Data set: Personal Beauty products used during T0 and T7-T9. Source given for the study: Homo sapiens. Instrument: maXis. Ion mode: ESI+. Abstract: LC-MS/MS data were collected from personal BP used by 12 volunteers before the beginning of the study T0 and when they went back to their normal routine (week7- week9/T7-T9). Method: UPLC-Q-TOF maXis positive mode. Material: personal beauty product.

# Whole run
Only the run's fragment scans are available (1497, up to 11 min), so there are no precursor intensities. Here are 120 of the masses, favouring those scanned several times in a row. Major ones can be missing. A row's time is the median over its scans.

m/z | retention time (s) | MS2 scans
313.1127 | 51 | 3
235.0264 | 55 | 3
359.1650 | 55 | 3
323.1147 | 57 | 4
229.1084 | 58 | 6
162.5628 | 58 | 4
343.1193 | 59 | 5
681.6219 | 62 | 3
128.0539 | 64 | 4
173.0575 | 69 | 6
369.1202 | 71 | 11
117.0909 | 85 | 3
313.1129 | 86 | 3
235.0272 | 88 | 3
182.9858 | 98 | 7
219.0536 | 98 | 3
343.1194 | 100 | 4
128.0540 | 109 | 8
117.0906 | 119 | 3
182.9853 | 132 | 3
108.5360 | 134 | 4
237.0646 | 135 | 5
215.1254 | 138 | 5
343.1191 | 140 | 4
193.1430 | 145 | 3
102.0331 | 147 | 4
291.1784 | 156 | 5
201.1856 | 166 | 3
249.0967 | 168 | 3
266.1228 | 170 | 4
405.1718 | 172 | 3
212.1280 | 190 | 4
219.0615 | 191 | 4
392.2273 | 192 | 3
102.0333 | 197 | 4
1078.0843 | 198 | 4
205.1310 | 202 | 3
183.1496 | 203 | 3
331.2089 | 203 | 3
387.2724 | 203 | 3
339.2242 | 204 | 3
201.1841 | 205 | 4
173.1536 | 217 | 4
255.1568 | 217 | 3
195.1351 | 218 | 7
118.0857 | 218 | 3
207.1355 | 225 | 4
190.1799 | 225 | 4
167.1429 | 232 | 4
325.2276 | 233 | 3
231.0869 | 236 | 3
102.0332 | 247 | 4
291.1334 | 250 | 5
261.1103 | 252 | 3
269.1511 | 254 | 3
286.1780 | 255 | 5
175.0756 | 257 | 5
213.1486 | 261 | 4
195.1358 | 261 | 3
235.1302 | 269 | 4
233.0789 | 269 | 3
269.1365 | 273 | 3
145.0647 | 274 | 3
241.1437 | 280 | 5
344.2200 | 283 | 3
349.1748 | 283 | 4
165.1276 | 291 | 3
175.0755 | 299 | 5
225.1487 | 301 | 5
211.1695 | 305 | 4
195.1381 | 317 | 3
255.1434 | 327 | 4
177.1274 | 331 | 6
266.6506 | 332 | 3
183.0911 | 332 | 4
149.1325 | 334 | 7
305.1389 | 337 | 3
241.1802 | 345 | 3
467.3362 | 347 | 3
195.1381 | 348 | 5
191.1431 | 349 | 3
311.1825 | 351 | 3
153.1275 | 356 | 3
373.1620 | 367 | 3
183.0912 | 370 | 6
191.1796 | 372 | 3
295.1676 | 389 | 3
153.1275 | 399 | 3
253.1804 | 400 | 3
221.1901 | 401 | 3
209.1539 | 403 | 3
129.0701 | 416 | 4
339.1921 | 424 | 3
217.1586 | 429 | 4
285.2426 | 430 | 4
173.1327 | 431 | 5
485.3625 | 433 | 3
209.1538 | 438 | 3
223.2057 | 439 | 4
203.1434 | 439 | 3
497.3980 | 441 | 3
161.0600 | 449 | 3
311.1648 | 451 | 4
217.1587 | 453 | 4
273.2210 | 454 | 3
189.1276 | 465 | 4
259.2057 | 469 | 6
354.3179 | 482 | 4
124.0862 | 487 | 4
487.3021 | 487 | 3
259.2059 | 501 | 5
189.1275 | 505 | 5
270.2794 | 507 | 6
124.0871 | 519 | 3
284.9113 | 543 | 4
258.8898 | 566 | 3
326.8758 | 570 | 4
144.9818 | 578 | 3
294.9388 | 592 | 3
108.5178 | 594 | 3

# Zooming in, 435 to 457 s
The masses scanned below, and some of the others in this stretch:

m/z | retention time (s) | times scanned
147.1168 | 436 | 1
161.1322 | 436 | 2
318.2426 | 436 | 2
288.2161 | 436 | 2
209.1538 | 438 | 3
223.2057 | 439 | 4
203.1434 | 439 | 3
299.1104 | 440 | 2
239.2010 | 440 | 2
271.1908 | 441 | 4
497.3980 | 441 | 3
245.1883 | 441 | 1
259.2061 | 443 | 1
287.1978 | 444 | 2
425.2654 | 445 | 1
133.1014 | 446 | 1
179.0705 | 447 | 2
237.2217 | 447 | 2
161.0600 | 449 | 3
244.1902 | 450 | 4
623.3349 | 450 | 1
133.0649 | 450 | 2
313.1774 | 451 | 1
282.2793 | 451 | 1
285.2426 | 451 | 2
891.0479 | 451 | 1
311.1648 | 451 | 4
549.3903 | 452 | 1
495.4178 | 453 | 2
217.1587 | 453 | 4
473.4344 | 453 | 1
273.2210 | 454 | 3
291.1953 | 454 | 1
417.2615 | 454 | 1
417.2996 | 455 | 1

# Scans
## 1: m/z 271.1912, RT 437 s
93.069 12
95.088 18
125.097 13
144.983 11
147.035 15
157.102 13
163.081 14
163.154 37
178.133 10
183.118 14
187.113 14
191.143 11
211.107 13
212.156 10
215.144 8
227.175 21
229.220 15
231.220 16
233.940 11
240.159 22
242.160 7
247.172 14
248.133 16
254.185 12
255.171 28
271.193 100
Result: Fragments with one fitting formula: 163.154 C6H19N4O+.

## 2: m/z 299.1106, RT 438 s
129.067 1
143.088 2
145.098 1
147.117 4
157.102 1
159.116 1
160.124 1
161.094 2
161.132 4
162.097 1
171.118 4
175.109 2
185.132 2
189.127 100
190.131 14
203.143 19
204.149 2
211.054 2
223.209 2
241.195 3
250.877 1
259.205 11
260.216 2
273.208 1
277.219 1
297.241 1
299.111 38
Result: Ranked ion formulas (unconfirmed): C18H19O2S+ 0.47.

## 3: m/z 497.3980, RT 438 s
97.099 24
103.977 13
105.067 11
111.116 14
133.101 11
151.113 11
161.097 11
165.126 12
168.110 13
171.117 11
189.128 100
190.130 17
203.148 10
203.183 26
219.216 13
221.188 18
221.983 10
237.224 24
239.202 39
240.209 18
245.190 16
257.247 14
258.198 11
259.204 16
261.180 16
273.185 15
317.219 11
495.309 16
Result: Fragments with one fitting formula: 171.117 C13H15+, 151.113 C10H15O+, 133.101 C10H13+, 111.116 C8H15+.

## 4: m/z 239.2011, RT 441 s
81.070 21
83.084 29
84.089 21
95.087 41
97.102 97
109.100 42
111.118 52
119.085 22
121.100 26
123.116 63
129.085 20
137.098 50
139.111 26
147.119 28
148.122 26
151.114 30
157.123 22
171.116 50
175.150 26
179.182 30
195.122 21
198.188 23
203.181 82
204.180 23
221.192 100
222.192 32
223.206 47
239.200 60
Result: Ion formula C15H27O2+; adduct and structure open. This scan alone may not settle the call.

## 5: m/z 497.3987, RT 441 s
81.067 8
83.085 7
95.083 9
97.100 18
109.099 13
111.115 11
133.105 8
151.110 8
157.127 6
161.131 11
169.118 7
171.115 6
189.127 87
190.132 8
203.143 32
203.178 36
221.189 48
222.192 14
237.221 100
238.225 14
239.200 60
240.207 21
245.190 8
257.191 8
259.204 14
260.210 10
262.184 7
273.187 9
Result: Fragments with one fitting formula: 111.115 C8H15+, 97.100 C7H13+, 83.085 C6H11+.

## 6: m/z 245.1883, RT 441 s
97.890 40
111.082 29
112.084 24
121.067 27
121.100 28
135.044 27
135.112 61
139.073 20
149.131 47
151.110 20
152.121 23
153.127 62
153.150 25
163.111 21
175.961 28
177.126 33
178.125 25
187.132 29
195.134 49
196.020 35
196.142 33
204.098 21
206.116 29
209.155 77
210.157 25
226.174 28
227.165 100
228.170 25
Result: Ion formula C15H26NaO+; adduct and structure open. Another ion of the same compound would help confirm this. Some main peaks are unassigned, so the spectrum may be mixed.

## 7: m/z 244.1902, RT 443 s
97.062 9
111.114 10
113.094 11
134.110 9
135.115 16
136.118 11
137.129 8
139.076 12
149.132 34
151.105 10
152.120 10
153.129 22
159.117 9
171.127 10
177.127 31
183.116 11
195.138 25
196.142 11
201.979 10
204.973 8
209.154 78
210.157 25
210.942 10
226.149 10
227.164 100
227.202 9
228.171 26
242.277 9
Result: Ion formula C13H26NO3+; adduct and structure open. Estimated probability 0.94.
Peak formulas, by exact mass: m/z 227.164 C13H23O3+; m/z 209.154 C13H21O2+; m/z 195.138 C12H19O2+; m/z 177.127 C12H17O+; m/z 159.117 C12H15+; m/z 149.132 C11H17+

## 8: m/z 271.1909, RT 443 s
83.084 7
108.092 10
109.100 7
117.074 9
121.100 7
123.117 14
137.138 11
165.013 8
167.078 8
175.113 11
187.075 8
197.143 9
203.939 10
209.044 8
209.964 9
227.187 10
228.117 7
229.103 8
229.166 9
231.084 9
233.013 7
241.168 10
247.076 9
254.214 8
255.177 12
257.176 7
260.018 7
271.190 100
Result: Best ion formula, uncertain: C15H27O4+.

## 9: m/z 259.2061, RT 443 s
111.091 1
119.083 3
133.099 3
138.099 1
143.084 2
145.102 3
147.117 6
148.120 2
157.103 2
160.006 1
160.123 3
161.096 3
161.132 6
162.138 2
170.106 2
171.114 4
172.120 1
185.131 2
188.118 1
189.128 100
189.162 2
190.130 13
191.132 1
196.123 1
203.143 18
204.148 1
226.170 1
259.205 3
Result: Ion formula C18H27O+; adduct and structure open. Estimated probability 1.00.
Peak formulas, by exact mass: m/z 259.205 C18H27O+ (precursor); m/z 203.143 C14H19O+; m/z 189.128 C13H17O+; m/z 161.132 C12H17+; m/z 147.117 C11H15+

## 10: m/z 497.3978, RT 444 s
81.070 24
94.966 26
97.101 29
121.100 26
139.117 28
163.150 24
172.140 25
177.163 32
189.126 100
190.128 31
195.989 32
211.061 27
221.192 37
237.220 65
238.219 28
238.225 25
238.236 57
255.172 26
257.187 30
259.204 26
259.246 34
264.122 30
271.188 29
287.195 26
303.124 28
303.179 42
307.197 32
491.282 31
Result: Fragments with one fitting formula: 97.101 C7H13+, 81.070 C6H9+.

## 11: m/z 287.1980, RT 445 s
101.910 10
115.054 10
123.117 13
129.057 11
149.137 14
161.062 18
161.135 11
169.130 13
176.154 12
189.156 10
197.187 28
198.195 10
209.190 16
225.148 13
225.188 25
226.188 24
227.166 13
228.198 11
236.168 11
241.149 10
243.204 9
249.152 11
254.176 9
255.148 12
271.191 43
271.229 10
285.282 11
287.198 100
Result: Fragments with one fitting formula: 123.117 C9H15+, 115.054 C9H7+.

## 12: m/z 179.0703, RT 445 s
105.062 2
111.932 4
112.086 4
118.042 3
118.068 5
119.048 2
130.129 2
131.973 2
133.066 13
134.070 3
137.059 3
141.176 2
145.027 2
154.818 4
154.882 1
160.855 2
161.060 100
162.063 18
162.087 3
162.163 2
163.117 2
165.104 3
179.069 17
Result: [M+H]+ of C10H10O3; a weak lead is 4-Methoxycinnamic acid, COc1ccc(C=CC(=O)O)cc1 or something close to it. This scan alone may not settle the call. Estimated probability 0.57.
Possible structures for C10H10O3 [M+H]+ (probability): 0.32 4-Methoxycinnamic acid, COc1ccc(C=CC(=O)O)cc1; 0.68 something else
Peak formulas, by exact mass: m/z 179.069 C10H11O3+ (precursor); m/z 161.060 C10H9O2+; m/z 133.066 C9H9O+

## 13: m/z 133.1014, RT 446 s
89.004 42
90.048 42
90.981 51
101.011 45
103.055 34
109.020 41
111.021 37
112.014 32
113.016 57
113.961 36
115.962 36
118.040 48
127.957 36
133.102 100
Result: Best ion formula, uncertain: C10H13+. This scan alone may not settle the call. Some main peaks are unassigned, so the spectrum may be mixed.

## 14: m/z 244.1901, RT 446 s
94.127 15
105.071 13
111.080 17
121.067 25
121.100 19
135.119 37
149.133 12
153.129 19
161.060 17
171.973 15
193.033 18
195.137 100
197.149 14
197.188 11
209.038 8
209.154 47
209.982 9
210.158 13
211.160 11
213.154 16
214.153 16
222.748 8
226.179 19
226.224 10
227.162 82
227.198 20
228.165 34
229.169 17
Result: Tentatively Methyl dihydrojasmonate, CCCCCC1C(=O)CCC1CC(=O)OC (C13H22O3, [M+NH4]+).

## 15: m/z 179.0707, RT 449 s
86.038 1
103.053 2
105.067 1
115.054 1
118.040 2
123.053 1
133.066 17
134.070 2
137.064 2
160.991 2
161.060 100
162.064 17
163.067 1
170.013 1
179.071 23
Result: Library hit: 4-Methoxycinnamic acid; C10H10O3; [M+H]+; COc1ccc(C=CC(=O)O)cc1. The isomer 3-Methoxycinnamic acid (COc1cccc(C=CC(=O)O)c1) fits about as well.
Peak formulas, by exact mass: m/z 179.071 C10H11O3+ (precursor); m/z 161.060 C10H9O2+; m/z 133.066 C9H9O+; m/z 103.053 C8H7+

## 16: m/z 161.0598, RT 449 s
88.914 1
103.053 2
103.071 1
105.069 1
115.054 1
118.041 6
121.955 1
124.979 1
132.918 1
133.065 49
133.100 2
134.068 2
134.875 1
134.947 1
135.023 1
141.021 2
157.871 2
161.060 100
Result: Appears at about the same time as scan 15, and together they fit one molecule, C10H10O3, as [M+H]+ there and [M+H-H2O]+ here. That would make the ion C10H9O2+.
Peak formulas, by exact mass: m/z 161.060 C10H9O2+ (precursor); m/z 133.065 C9H9O+

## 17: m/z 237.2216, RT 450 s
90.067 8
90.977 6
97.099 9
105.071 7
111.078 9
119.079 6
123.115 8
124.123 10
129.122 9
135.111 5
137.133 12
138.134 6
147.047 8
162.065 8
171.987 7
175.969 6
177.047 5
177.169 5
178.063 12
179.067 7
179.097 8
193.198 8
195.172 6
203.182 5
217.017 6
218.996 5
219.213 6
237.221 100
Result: Best ion formula, uncertain: C16H29O+.

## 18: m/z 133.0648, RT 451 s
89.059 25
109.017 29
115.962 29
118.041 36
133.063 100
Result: Best ion formula, uncertain: C9H9O+. Possibly formed in the source.

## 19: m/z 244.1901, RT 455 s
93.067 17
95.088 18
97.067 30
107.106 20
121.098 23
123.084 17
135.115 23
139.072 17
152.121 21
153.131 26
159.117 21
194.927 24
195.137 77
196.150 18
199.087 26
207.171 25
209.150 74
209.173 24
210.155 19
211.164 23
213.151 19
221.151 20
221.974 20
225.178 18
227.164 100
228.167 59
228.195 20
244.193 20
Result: Tentatively Methyl dihydrojasmonate, CCCCCC1C(=O)CCC1CC(=O)OC (C13H22O3, [M+NH4]+). Some main peaks are unassigned, so the spectrum may be mixed.

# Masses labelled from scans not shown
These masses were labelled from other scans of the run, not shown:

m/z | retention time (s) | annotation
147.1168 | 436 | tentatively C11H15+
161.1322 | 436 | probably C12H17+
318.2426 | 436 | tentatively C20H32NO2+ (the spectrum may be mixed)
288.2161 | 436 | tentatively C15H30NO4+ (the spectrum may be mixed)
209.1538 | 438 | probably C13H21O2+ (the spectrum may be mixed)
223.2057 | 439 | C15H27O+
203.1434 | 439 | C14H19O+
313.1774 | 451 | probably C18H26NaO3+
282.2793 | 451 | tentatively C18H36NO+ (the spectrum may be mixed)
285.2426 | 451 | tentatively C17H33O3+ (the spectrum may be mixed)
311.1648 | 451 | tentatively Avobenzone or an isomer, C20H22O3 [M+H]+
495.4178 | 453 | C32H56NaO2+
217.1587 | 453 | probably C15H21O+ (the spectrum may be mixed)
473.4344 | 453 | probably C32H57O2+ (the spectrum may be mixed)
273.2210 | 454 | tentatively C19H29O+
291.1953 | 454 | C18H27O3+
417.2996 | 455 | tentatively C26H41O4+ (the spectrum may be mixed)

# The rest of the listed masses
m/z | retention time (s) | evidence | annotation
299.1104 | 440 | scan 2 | unknown
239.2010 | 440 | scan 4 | probably C15H27O2+
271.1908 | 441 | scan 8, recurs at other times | tentatively C15H27O4+ (perhaps background, or a peak's tail)
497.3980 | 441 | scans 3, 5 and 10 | unknown
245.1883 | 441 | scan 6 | probably C15H26NaO+ (the spectrum may be mixed)
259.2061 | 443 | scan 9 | C18H27O+
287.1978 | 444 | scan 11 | unknown
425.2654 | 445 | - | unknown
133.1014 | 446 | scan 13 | tentatively C10H13+ (the spectrum may be mixed)
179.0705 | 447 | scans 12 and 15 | putatively 4-Methoxycinnamic acid or an isomer, C10H10O3 [M+H]+
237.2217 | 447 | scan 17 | tentatively C16H29O+
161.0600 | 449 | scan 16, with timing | probably [M+H-H2O]+ of the molecule that gives 179.0705 (putatively 4-Methoxycinnamic acid or an isomer)
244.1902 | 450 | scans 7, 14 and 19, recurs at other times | tentatively Methyl dihydrojasmonate, C13H22O3 [M+NH4]+ (perhaps background, or a peak's tail)
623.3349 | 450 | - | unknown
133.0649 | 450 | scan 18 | tentatively C9H9O+
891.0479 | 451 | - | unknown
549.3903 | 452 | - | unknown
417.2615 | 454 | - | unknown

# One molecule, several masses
- At 447 s, 2 masses probably come from one molecule, putatively 4-Methoxycinnamic acid or an isomer (C10H10O3): 179.0705 [M+H]+ and 161.0600 [M+H-H2O]+.